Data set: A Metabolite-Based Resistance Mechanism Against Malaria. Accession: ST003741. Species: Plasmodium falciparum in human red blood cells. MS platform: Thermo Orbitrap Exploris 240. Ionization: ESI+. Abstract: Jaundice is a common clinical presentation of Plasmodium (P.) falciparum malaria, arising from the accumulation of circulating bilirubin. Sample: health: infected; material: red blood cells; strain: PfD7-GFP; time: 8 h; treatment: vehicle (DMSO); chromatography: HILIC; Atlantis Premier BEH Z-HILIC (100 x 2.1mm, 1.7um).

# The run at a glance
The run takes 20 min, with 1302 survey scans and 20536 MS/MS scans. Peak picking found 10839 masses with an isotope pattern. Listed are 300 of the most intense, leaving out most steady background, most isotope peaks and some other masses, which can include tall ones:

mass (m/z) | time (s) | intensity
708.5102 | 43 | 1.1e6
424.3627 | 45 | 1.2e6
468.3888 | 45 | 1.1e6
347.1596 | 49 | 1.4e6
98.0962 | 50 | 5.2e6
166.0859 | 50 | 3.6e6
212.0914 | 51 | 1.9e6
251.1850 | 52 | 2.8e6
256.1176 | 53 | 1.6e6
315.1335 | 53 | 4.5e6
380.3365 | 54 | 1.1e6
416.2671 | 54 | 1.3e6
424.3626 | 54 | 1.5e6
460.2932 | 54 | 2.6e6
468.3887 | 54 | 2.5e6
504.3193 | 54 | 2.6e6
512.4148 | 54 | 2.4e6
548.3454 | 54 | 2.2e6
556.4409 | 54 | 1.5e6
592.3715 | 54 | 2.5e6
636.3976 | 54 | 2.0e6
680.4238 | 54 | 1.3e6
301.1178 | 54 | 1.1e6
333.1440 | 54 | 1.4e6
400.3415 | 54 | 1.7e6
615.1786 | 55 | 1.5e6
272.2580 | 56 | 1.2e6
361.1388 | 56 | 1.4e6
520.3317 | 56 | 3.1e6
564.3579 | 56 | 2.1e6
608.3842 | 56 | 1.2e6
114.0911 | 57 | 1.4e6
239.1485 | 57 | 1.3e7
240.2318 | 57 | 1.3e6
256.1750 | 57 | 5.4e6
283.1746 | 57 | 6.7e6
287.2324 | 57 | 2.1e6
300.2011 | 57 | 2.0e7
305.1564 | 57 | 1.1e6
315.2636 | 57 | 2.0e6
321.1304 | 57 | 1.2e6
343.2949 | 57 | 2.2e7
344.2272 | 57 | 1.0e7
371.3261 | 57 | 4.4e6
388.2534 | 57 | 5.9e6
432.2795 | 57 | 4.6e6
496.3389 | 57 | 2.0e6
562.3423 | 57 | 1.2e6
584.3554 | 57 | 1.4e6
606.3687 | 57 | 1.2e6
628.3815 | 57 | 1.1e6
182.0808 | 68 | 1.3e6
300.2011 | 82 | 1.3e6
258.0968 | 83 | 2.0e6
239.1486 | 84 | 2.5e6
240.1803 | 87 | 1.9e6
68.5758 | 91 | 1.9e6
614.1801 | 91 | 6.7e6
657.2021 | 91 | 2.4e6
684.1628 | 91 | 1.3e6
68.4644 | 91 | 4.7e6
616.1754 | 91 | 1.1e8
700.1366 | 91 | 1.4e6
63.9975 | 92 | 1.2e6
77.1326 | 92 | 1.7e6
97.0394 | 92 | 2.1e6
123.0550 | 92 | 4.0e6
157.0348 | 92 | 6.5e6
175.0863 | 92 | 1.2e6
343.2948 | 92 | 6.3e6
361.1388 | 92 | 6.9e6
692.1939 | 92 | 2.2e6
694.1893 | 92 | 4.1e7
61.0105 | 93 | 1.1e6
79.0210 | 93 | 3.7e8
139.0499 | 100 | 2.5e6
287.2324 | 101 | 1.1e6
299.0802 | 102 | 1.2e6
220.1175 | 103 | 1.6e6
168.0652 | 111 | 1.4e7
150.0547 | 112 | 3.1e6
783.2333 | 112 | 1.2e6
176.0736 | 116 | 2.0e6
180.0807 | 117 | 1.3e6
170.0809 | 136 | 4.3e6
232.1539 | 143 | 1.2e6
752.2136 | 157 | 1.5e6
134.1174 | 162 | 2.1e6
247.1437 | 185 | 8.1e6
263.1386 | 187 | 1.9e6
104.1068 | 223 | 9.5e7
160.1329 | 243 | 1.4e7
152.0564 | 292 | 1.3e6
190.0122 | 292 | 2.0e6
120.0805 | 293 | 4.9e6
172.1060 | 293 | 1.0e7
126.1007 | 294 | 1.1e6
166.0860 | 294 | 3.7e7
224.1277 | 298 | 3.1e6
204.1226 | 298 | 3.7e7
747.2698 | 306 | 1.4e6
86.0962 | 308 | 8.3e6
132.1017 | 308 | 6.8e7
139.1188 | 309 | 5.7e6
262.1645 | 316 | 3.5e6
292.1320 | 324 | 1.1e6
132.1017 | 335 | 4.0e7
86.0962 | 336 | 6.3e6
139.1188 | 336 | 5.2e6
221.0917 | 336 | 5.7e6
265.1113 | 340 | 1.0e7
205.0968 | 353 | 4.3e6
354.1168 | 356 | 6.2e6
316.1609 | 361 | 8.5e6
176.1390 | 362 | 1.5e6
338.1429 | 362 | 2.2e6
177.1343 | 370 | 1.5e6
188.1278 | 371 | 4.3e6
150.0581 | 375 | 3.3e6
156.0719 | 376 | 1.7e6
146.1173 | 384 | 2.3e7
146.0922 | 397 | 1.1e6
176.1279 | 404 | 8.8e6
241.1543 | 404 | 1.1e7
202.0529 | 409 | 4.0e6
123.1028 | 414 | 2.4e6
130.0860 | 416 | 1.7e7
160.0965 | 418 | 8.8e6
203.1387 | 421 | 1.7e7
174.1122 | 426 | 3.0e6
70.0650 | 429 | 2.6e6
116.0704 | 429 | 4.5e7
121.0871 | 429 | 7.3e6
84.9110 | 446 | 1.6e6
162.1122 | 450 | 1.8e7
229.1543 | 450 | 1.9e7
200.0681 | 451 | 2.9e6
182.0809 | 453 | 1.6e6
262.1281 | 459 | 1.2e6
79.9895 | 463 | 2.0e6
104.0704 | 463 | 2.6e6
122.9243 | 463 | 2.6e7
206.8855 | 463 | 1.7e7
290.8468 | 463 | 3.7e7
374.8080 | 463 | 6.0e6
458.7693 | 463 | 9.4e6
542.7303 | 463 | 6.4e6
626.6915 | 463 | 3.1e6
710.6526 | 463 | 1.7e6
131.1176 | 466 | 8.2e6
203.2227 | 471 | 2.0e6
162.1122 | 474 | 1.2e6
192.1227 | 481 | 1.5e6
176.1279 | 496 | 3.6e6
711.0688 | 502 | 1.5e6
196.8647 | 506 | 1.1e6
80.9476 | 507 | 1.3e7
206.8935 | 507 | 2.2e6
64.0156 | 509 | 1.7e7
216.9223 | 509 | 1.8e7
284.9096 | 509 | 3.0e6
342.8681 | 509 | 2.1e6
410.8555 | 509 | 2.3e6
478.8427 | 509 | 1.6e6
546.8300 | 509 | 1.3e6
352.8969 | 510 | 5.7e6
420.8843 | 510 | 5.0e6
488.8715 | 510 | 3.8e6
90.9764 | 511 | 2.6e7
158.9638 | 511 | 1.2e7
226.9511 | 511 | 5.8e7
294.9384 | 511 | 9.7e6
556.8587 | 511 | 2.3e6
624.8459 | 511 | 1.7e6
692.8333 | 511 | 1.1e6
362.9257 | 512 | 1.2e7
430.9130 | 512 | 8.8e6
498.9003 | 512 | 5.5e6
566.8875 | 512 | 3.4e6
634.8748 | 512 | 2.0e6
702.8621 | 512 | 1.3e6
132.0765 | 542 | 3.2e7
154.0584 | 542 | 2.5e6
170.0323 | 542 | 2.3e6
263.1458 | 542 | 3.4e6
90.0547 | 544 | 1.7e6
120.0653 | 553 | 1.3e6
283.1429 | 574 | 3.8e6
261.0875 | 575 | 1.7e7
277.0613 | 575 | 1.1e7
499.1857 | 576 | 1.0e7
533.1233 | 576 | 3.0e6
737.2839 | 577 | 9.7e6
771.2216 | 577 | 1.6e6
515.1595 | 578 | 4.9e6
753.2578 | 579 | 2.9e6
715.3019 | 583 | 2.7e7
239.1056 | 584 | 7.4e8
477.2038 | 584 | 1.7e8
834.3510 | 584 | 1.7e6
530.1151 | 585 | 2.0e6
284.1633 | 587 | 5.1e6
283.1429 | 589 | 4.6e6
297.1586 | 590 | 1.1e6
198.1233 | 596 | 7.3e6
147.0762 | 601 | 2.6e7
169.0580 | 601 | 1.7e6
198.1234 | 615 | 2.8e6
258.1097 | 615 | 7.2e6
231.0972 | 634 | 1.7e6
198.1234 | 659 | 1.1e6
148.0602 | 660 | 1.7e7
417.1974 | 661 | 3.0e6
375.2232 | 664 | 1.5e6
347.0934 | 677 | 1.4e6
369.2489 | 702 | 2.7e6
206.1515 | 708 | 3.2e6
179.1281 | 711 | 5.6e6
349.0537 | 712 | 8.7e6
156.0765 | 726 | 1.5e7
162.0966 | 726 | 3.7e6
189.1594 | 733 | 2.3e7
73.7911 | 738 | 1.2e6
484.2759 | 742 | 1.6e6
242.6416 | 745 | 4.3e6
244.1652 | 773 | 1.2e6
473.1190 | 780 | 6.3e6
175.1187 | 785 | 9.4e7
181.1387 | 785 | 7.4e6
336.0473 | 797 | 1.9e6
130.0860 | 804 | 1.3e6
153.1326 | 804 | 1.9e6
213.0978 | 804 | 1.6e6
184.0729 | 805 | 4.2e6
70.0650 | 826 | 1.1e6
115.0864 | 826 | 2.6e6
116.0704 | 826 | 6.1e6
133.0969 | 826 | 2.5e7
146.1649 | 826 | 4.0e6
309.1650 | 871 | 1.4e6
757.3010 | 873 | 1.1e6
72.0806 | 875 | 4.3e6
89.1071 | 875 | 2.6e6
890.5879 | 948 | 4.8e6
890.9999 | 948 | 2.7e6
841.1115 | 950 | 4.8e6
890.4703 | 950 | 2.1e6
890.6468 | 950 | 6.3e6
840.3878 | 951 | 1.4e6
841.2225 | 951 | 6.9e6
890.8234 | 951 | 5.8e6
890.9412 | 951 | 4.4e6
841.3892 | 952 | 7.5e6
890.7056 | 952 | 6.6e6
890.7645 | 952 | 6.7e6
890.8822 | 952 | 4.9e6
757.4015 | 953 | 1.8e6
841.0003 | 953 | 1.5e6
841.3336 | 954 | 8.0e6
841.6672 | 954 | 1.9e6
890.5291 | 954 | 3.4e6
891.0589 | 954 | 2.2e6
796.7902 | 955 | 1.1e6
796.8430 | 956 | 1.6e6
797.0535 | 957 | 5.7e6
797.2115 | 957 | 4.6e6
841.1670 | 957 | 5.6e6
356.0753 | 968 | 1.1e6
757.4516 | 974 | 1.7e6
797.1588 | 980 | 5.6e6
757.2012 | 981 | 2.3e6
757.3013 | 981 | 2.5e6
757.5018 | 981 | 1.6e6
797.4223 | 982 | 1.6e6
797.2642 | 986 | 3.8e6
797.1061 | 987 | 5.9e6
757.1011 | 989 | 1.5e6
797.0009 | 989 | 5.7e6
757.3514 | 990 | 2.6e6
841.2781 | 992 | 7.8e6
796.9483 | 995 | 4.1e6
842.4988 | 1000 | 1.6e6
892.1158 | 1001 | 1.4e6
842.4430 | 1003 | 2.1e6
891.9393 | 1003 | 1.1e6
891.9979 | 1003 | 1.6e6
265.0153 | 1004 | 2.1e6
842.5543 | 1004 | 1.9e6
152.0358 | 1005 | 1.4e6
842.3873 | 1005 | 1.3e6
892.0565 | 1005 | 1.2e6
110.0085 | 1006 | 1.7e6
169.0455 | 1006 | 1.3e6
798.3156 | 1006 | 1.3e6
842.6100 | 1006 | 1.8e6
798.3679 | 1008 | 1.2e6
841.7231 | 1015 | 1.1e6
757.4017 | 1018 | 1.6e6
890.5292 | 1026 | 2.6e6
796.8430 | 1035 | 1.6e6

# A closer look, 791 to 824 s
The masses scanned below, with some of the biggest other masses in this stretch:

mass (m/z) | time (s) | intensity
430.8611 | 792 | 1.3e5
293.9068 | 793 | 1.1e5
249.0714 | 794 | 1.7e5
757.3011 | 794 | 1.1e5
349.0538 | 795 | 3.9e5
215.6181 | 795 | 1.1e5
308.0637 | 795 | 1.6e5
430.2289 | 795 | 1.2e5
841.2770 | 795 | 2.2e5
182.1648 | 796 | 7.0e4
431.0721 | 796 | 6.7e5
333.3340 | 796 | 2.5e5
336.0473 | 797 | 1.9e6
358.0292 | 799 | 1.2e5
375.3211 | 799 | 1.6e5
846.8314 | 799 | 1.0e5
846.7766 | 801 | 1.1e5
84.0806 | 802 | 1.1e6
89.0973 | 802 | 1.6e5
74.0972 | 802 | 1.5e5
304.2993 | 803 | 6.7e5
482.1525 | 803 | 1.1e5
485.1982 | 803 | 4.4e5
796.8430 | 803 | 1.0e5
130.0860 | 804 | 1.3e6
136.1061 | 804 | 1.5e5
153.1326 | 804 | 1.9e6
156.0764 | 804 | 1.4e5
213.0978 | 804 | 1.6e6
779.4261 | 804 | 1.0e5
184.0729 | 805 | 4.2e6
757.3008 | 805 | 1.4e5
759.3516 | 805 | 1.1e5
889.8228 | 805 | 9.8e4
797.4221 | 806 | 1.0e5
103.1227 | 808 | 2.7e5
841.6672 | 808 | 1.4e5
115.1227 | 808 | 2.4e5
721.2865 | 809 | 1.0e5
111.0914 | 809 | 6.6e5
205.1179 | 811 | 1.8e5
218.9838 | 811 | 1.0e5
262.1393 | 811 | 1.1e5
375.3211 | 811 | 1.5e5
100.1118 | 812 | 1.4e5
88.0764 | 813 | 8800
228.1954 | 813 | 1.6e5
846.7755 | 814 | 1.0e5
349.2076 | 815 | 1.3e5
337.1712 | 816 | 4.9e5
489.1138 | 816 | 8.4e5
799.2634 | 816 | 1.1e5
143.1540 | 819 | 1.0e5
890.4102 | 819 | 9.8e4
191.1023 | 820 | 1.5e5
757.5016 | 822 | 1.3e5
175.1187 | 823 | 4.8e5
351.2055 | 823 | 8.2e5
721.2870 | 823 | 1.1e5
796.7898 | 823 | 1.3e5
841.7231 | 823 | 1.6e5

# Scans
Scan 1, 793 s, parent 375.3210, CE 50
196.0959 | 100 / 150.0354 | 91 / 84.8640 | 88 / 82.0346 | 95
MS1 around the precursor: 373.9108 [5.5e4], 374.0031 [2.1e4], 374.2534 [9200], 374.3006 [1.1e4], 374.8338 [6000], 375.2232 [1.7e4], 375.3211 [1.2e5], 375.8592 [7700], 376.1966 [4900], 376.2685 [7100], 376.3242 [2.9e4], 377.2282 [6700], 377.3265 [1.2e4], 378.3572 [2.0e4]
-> Best ion formula, uncertain: C20H43N2O4+. This scan alone may not settle the call. Much of the strong signal is not assigned to this ion.

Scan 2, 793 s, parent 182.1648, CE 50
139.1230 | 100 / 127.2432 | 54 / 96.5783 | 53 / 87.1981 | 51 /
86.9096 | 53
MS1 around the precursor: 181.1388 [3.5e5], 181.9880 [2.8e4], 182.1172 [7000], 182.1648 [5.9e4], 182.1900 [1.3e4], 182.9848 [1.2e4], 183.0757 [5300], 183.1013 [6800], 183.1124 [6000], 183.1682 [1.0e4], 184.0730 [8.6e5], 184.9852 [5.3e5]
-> Ion formula C10H20N3+; adduct and structure open. This scan alone may not settle the call. Much of the strong signal is not assigned to this ion. The spectrum may be mixed.

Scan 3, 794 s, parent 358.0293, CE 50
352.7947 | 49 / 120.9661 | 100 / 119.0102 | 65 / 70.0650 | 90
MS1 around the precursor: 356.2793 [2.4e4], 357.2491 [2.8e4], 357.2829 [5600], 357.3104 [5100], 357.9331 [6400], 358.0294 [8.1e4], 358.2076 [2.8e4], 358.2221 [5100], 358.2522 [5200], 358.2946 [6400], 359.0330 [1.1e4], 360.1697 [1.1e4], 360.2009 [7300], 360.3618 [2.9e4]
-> Best ion formula, uncertain: C11H14NNaO9P+.
Fragment ions: 119.0102 C5H4NaO2+; 70.0650 C4H8N+
Possible structures for C11H14NO9P [M+Na]+ (probability): nicotinate mononucleotide, O=C([O-])c1ccc[n+](C2OC(COP(=O)(O)O)C(O)C2O)c1 (48%); other (52%)

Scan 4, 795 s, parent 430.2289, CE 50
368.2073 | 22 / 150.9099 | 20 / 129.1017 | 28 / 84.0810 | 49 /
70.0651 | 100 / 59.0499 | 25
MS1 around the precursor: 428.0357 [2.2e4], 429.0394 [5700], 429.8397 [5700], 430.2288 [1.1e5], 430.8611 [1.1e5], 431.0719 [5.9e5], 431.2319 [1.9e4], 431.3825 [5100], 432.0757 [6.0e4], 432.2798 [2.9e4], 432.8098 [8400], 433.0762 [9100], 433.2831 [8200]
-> Likely formula C18H31N5O7 ([M+H]+, ion C18H32N5O7+). This scan alone may not settle the call.
Fragment ions: 129.1017 C6H13N2O+; 84.0810 C5H10N+; 70.0651 C4H8N+; 59.0499 C3H7O+

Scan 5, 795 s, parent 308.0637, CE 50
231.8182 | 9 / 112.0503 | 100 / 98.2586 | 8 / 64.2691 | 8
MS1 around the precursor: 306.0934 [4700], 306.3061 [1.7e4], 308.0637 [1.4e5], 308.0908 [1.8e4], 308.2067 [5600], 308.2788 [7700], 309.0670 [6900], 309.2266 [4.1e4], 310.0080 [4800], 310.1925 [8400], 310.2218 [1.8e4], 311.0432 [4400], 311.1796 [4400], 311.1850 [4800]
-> Likely formula C9H14N3O7P ([M+H]+, ion C9H15N3O7P+). This scan alone may not settle the call.
Fragment ions: 112.0503 C4H6N3O+ loss of C5H9O6P
Possible structures for C9H14N3O7P [M+H]+ (probability): 2'-deoxycytidine 5'-monophosphate, Nc1ccn(C2CC(O)C(COP(=O)(O)O)O2)c(=O)n1 (35%); 2'-Deoxycytidine-3'-monophosphate, Nc1ccn(C2CC(OP(=O)(O)O)C(CO)O2)c(=O)n1 (8%); other (57%)

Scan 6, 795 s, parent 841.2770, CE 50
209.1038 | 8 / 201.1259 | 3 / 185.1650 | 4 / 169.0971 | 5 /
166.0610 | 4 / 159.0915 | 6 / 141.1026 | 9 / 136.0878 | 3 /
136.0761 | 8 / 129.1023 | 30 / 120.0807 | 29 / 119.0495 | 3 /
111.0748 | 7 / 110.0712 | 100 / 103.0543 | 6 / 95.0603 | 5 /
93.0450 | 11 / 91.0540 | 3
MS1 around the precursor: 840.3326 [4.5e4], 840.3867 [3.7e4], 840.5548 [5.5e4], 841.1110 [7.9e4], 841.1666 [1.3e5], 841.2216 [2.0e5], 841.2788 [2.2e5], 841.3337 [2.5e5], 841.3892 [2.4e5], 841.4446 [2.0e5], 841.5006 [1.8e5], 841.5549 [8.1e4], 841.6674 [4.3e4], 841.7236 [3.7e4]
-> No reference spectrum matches. Formula: undetermined. Small ions: 159.0915 C10H11N2+, 129.1023 C6H13N2O+, 120.0807 C8H10N+, 110.0712 C5H8N3+, 103.0543 C8H7+, 93.0450 C5H5N2+. Possible markers: 120.0807 (phenylalanine immonium), 110.0712 (histidine immonium). The spectrum may be mixed.

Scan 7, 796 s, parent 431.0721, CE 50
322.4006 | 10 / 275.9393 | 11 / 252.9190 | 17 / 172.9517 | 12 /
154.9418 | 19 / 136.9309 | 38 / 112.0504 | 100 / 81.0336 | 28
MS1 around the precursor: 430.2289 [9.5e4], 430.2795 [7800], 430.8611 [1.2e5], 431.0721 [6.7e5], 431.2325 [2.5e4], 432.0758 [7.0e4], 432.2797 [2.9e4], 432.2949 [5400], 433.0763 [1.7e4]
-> Best ion formula, uncertain: C11H21N4O10P2+.
Fragment ions: 172.9517 C4NO5P+•; 112.0504 C4H6N3O+; 81.0336 C5H5O+
Possible structures for C11H20N4O10P2 [M+H]+ (probability): NCCOP(=O)(O)OP(=O)(O)OCC1OC(n2ccc(N)nc2=O)CC1O (41%); CMP-2-aminoethylphosphonate, NCCP(=O)(O)OP(=O)(O)OCC1OC(n2ccc(N)nc2=O)C(O)C1O (5%); other (54%)

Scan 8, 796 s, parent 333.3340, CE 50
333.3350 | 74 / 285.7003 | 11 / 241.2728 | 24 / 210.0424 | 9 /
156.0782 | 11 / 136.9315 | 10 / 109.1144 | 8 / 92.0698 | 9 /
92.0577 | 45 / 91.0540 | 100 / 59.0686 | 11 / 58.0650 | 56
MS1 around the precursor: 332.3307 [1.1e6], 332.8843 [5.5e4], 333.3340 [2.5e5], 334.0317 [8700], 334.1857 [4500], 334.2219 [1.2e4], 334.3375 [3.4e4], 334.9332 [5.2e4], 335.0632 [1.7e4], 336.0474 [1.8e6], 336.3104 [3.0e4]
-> [M]+ of C23H42N; probably Benzyl-dimethyl-tetradecylammonium, CCCCCCCCCCCCCC[N+](C)(C)Cc1ccccc1 or a near isomer. Likely class: Benzene and substituted derivatives. The selected precursor is its M+1 isotope peak.

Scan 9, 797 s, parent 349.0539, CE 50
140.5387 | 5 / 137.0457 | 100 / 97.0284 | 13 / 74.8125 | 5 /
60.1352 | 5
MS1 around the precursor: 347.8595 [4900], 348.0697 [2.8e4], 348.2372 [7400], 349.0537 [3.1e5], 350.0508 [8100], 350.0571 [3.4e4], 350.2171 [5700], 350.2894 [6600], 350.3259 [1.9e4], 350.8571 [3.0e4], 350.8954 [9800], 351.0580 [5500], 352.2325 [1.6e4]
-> [M+H]+ of C10H13N4O8P, probably Inosine-5'-monophosphate, O=c1nc[nH]c2c1ncn2C1OC(COP(=O)(O)O)C(O)C1O.
Fragment ions: 137.0457 C5H5N4O+ (piece *n1cnc2c(=O)nc[nH]c21); 97.0284 C5H5O2+
Possible structures for C10H13N4O8P [M+H]+ (probability): Inosine-5'-monophosphate, O=c1nc[nH]c2c1ncn2C1OC(COP(=O)(O)O)C(O)C1O (88%); other (12%)

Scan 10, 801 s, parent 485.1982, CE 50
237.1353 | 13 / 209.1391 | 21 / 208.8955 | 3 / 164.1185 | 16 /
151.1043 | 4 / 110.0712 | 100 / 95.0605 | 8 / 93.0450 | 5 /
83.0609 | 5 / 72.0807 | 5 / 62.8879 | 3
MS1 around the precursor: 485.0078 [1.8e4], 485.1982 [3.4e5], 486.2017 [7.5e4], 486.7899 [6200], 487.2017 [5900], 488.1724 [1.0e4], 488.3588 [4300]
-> Ion formula C19H29N6O9+; adduct and structure open.
Fragment ions: 237.1353 C11H17N4O2+; 164.1185 C9H14N3+; 110.0712 C5H8N3+; 95.0605 C5H7N2+; 93.0450 C5H5N2+; 83.0609 C4H7N2+; 72.0807 C4H10N+

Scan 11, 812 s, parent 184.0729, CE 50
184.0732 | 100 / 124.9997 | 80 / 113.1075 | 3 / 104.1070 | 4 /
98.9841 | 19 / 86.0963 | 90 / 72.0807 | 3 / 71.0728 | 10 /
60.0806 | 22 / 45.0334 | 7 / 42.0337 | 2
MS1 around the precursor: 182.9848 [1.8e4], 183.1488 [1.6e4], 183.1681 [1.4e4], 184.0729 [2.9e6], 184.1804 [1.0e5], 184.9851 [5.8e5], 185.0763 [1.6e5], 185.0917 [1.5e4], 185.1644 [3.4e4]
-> Ion formula C5H15NO4P+; adduct and structure open. Possibly formed in the source.
Fragment ions: 184.0732 C5H15NO4P+ precursor; 124.9997 C2H6O4P+ loss of C3H9N; 104.1070 C5H14NO+ loss of HPO3; 98.9841 H4O4P+ loss of C5H11N; 86.0963 C5H12N+ loss of H3PO4; 60.0806 C3H10N+ loss of C2H5O4P; 45.0334 C2H5O+ loss of C3H10NO3P

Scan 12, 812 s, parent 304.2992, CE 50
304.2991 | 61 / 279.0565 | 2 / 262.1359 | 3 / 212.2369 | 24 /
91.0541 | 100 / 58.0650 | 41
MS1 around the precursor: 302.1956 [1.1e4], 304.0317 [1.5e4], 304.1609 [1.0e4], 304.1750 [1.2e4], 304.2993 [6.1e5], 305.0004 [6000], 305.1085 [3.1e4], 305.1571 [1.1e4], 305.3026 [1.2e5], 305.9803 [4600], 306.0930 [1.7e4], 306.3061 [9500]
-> Benzododecinium, CCCCCCCCCCCC[N+](C)(C)Cc1ccccc1 or a close isomer (C21H38N, [M]+). Likely class: Benzene and substituted derivatives.
Fragment ions: 304.2991 C21H38N+ precursor; 212.2369 C14H30N+ loss of C7H8; 91.0541 C7H7+; 58.0650 C3H8N+

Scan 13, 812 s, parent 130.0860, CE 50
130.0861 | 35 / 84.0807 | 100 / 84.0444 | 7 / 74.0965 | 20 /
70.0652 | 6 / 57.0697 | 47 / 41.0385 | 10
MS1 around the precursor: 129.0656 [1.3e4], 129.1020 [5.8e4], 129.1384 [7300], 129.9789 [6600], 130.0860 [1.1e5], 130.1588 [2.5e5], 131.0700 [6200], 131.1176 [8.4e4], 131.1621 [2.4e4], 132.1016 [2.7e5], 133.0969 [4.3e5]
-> Likely formula C6H11NO2 ([M+H]+, ion C6H12NO2+).
Fragment ions: 130.0861 C6H12NO2+ precursor; 84.0807 C5H10N+ loss of CH2O2; 84.0444 C4H6NO+ loss of C2H6O; 74.0965 C4H12N+ loss of C2O2; 70.0652 C4H8N+ loss of C2H4O2; 57.0697 C4H9+ loss of C2H3NO2; 41.0385 C3H5+ loss of C3H7NO2

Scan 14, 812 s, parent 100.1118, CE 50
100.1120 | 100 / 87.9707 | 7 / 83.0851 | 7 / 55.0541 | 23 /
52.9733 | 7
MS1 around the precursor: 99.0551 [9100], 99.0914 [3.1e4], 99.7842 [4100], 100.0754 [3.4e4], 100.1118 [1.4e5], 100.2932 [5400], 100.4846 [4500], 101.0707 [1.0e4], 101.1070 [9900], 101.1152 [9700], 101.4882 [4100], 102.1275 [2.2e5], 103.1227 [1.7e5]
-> Ion formula C6H14N+; adduct and structure open.
Fragment ions: 100.1120 C6H14N+ precursor; 83.0851 C6H11+ loss of NH3; 55.0541 C4H7+ loss of C2H7N

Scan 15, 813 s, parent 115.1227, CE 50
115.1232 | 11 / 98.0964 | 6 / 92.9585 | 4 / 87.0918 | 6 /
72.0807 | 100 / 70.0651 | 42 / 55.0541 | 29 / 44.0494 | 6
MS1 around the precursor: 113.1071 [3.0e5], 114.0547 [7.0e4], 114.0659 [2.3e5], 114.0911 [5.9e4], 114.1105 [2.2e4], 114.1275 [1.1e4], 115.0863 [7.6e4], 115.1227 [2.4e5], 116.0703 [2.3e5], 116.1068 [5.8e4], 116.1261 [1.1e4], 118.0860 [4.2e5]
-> Likely formula C6H14N2 ([M+H]+, ion C6H15N2+).
Fragment ions: 115.1232 C6H15N2+ precursor; 98.0964 C6H12N+ loss of NH3; 87.0918 C4H11N2+ loss of C2H4; 72.0807 C4H10N+ loss of C2H5N; 70.0651 C4H8N+ loss of C2H7N; 55.0541 C4H7+ loss of C2H8N2; 44.0494 C2H6N+ loss of C4H9N
Possible structures for C6H14N2 [M+H]+ (probability): 2,4,5-trimethylimidazolidine, CC1NC(C)C(C)N1 (5%); 2-methyl-1,3-diazepane, CC1NCCCCN1 (4%); N'-ethenylbutane-1,4-diamine, C=CNCCCCN (4%); 2-(aziridin-1-yl)-2-methylpropan-1-amine, CC(C)(CN)N1CC1 (3%); other (84%)

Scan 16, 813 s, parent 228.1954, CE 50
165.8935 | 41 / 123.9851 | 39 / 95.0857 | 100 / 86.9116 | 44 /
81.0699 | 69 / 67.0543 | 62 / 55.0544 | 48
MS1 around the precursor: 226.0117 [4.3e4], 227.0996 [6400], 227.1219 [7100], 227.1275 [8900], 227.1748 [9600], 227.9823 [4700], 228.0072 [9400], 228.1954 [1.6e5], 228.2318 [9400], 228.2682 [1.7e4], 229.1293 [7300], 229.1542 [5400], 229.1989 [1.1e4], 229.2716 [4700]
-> Ion formula C13H26NO2+; adduct and structure open.
Fragment ions: 95.0857 C7H11+ loss of C6H15NO2; 81.0699 C6H9+ loss of C7H17NO2; 67.0543 C5H7+ loss of C8H19NO2; 55.0544 C4H7+ loss of C9H19NO2

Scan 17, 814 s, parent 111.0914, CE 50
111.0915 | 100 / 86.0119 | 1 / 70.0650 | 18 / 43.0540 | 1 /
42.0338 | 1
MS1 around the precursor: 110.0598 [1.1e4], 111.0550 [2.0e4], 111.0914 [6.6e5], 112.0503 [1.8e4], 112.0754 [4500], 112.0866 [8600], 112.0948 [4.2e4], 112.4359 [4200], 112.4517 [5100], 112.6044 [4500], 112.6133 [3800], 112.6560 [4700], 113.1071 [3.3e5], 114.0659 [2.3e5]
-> Ion formula C6H11N2+; adduct and structure open.
Fragment ions: 111.0915 C6H11N2+ precursor; 70.0650 C4H8N+ loss of C2H3N; 43.0540 C3H7+ loss of C3H4N2; 42.0338 C2H4N+ loss of C4H7N

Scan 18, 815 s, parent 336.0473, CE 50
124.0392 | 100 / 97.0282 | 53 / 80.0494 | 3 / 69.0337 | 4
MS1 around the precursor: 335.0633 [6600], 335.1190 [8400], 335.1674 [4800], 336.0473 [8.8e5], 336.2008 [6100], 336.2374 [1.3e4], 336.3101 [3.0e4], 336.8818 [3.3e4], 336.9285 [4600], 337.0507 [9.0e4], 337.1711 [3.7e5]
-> nicotinate mononucleotide, O=C([O-])c1ccc[n+](C2OC(COP(=O)(O)O)C(O)C2O)c1; C11H14NO9P, [M+H]+. No standard was run. Likely class: Pyrimidine nucleotides.
Fragment ions: 124.0392 C6H6NO2+ (piece *[n+]1cccc(C(=O)[O-])c1); 97.0282 C5H5O2+; 69.0337 C4H5O+
Possible structures for C11H14NO9P [M+H]+ (probability): nicotinate mononucleotide, O=C([O-])c1ccc[n+](C2OC(COP(=O)(O)O)C(O)C2O)c1 (95%); other (5%)

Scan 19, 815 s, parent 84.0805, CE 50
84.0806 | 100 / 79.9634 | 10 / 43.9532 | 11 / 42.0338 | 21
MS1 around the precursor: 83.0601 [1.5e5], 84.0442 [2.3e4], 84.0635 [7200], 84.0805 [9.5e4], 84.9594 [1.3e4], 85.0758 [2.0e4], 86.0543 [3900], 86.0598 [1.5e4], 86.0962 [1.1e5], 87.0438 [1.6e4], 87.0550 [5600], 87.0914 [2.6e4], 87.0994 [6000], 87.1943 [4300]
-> Ion formula C5H10N+; adduct and structure open. Possibly formed in the source.
Fragment ions: 84.0806 C5H10N+ precursor; 42.0338 C2H4N+ loss of C3H6

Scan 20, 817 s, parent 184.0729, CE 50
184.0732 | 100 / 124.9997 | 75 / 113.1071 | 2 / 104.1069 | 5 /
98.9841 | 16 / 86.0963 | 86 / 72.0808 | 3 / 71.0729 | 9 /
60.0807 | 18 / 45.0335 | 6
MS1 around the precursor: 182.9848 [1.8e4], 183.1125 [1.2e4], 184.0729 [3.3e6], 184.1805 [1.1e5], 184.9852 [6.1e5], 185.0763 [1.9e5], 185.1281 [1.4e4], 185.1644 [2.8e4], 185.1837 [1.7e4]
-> Ion formula C5H15NO4P+; adduct and structure open. Possibly formed in the source.
Fragment ions: 184.0732 C5H15NO4P+ precursor; 124.9997 C2H6O4P+ loss of C3H9N; 104.1069 C5H14NO+ loss of HPO3; 98.9841 H4O4P+ loss of C5H11N; 86.0963 C5H12N+ loss of H3PO4; 60.0807 C3H10N+ loss of C2H5O4P; 45.0335 C2H5O+ loss of C3H10NO3P

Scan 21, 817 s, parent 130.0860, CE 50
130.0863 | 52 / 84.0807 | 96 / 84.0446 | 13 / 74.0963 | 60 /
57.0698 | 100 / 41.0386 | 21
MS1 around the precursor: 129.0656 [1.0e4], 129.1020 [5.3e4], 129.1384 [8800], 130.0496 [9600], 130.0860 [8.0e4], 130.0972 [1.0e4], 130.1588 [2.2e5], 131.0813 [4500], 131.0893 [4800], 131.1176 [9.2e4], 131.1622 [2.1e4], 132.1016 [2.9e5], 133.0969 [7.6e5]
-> Likely formula C6H11NO2 ([M+H]+, ion C6H12NO2+).
Fragment ions: 130.0863 C6H12NO2+ precursor; 84.0807 C5H10N+ loss of CH2O2; 84.0446 C4H6NO+ loss of C2H6O; 74.0963 C4H12N+ loss of C2O2; 57.0698 C4H9+ loss of C2H3NO2; 41.0386 C3H5+ loss of C3H7NO2
Possible structures for C6H11NO2 [M+H]+ (probability): Pipecolic acid, O=C(O)C1CCCCN1 (20%); cycloleucine, NC1(C(=O)O)CCCC1 (4%); 2-imino-3-methylpentanoic acid, CCC(C)C(=N)C(=O)O (4%); N-(2-methylpropyl)-2-oxoacetamide, CC(C)CNC(=O)C=O (3%); other (69%)

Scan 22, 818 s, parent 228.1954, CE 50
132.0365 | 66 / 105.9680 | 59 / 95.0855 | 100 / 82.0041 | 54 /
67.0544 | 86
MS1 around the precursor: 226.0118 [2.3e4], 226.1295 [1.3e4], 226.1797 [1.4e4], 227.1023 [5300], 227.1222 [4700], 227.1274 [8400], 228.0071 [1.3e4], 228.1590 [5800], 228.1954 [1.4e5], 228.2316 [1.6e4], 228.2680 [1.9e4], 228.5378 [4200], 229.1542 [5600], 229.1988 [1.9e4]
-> Ion formula C13H26NO2+; adduct and structure open.
Fragment ions: 95.0855 C7H11+ loss of C6H15NO2; 67.0544 C5H7+ loss of C8H19NO2

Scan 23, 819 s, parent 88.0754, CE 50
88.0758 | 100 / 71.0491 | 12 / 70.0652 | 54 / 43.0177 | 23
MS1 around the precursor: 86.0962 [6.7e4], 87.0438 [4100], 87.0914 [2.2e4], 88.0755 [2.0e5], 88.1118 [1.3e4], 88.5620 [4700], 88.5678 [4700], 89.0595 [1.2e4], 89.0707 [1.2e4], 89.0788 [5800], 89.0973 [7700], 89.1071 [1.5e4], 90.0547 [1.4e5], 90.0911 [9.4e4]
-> Likely formula C4H9NO ([M+H]+, ion C4H10NO+).
Fragment ions: 88.0758 C4H10NO+ precursor; 71.0491 C4H7O+ loss of NH3; 70.0652 C4H8N+ loss of H2O; 43.0177 C2H3O+ loss of C2H7N
Possible structures for C4H9NO [M+H]+ (probability): 3-aminobutan-2-one, CC(=O)C(C)N (12%); 4-iminobutan-2-ol, CC(O)CC=N (3%); other (85%)

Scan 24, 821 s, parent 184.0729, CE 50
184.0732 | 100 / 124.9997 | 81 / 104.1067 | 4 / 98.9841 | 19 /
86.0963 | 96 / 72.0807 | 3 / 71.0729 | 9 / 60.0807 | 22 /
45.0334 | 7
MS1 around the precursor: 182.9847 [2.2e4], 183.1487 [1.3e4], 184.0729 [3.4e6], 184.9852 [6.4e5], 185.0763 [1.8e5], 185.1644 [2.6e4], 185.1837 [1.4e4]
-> Ion formula C5H15NO4P+; adduct and structure open. Possibly formed in the source.
Fragment ions: 184.0732 C5H15NO4P+ precursor; 124.9997 C2H6O4P+ loss of C3H9N; 98.9841 H4O4P+ loss of C5H11N; 86.0963 C5H12N+ loss of H3PO4; 60.0807 C3H10N+ loss of C2H5O4P; 45.0334 C2H5O+ loss of C3H10NO3P

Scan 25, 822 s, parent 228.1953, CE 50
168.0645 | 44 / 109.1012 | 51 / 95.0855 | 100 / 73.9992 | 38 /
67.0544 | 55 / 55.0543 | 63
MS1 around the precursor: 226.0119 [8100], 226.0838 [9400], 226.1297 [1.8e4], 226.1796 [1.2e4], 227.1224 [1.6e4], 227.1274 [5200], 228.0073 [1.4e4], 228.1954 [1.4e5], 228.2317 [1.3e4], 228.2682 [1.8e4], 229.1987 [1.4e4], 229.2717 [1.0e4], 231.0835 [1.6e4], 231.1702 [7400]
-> Ion formula C13H26NO2+; adduct and structure open.
Fragment ions: 109.1012 C8H13+ loss of C5H13NO2; 95.0855 C7H11+ loss of C6H15NO2; 67.0544 C5H7+ loss of C8H19NO2; 55.0543 C4H7+ loss of C9H19NO2

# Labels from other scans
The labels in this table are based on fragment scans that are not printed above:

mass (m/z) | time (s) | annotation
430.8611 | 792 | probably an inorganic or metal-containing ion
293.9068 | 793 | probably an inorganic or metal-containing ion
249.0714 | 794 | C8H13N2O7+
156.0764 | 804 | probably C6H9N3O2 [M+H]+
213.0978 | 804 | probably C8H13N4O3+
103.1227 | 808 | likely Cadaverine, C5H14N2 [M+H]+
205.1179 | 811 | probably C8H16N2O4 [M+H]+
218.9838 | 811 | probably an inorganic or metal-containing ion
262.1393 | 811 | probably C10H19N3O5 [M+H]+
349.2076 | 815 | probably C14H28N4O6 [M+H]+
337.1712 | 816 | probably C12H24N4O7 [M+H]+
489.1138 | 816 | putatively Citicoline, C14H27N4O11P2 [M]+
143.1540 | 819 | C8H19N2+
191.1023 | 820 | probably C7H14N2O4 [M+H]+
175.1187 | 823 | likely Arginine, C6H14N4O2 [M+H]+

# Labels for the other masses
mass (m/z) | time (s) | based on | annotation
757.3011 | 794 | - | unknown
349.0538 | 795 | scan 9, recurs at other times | likely Inosine-5'-monophosphate, C10H13N4O8P [M+H]+ (perhaps background, or a peak's tail)
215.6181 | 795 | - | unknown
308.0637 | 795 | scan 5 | probably C9H14N3O7P [M+H]+
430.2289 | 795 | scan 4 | probably C18H31N5O7 [M+H]+
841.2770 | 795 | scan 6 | unknown
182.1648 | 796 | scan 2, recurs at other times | probably C10H20N3+ (the spectrum may be mixed) (perhaps background, or a peak's tail)
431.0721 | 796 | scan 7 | tentatively C11H21N4O10P2+
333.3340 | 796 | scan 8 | perhaps an isotope peak of C23H42N+
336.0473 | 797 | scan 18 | nicotinate mononucleotide, C11H14NO9P [M+H]+
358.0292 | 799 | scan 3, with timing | probably [M+Na]+ of the molecule that gives 336.0473 (nicotinate mononucleotide)
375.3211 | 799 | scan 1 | tentatively C20H43N2O4+ (the spectrum may be mixed)
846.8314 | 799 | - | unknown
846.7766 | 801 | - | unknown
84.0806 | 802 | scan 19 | C5H10N+
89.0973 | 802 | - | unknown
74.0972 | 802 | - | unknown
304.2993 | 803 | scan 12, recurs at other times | Benzododecinium or an isomer, C21H38N [M]+, usually a lab contaminant (perhaps background, or a peak's tail)
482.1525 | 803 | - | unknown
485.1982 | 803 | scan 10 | C19H29N6O9+
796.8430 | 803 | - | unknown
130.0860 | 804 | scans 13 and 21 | probably C6H11NO2 [M+H]+
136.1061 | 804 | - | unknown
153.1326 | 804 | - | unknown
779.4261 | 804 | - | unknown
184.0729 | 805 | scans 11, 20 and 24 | C5H15NO4P+
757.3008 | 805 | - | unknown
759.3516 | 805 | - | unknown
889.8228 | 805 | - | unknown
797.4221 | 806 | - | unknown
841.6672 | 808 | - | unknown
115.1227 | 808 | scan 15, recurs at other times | probably C6H14N2 [M+H]+ (perhaps background, or a peak's tail)
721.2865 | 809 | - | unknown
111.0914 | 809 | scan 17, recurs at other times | C6H11N2+ (perhaps background, or a peak's tail)
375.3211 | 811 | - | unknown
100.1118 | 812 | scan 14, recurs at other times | C6H14N+ (perhaps background, or a peak's tail)
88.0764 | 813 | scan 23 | probably C4H9NO [M+H]+
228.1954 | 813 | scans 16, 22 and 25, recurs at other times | C13H26NO2+ (perhaps background, or a peak's tail)
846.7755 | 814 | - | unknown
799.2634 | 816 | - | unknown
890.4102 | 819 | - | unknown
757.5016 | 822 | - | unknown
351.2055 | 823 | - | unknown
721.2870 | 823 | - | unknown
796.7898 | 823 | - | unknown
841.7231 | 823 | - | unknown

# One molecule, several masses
- At 797 s, 2 masses probably come from one molecule, nicotinate mononucleotide (C11H14NO9P): 336.0473 [M+H]+ and 358.0292 [M+Na]+.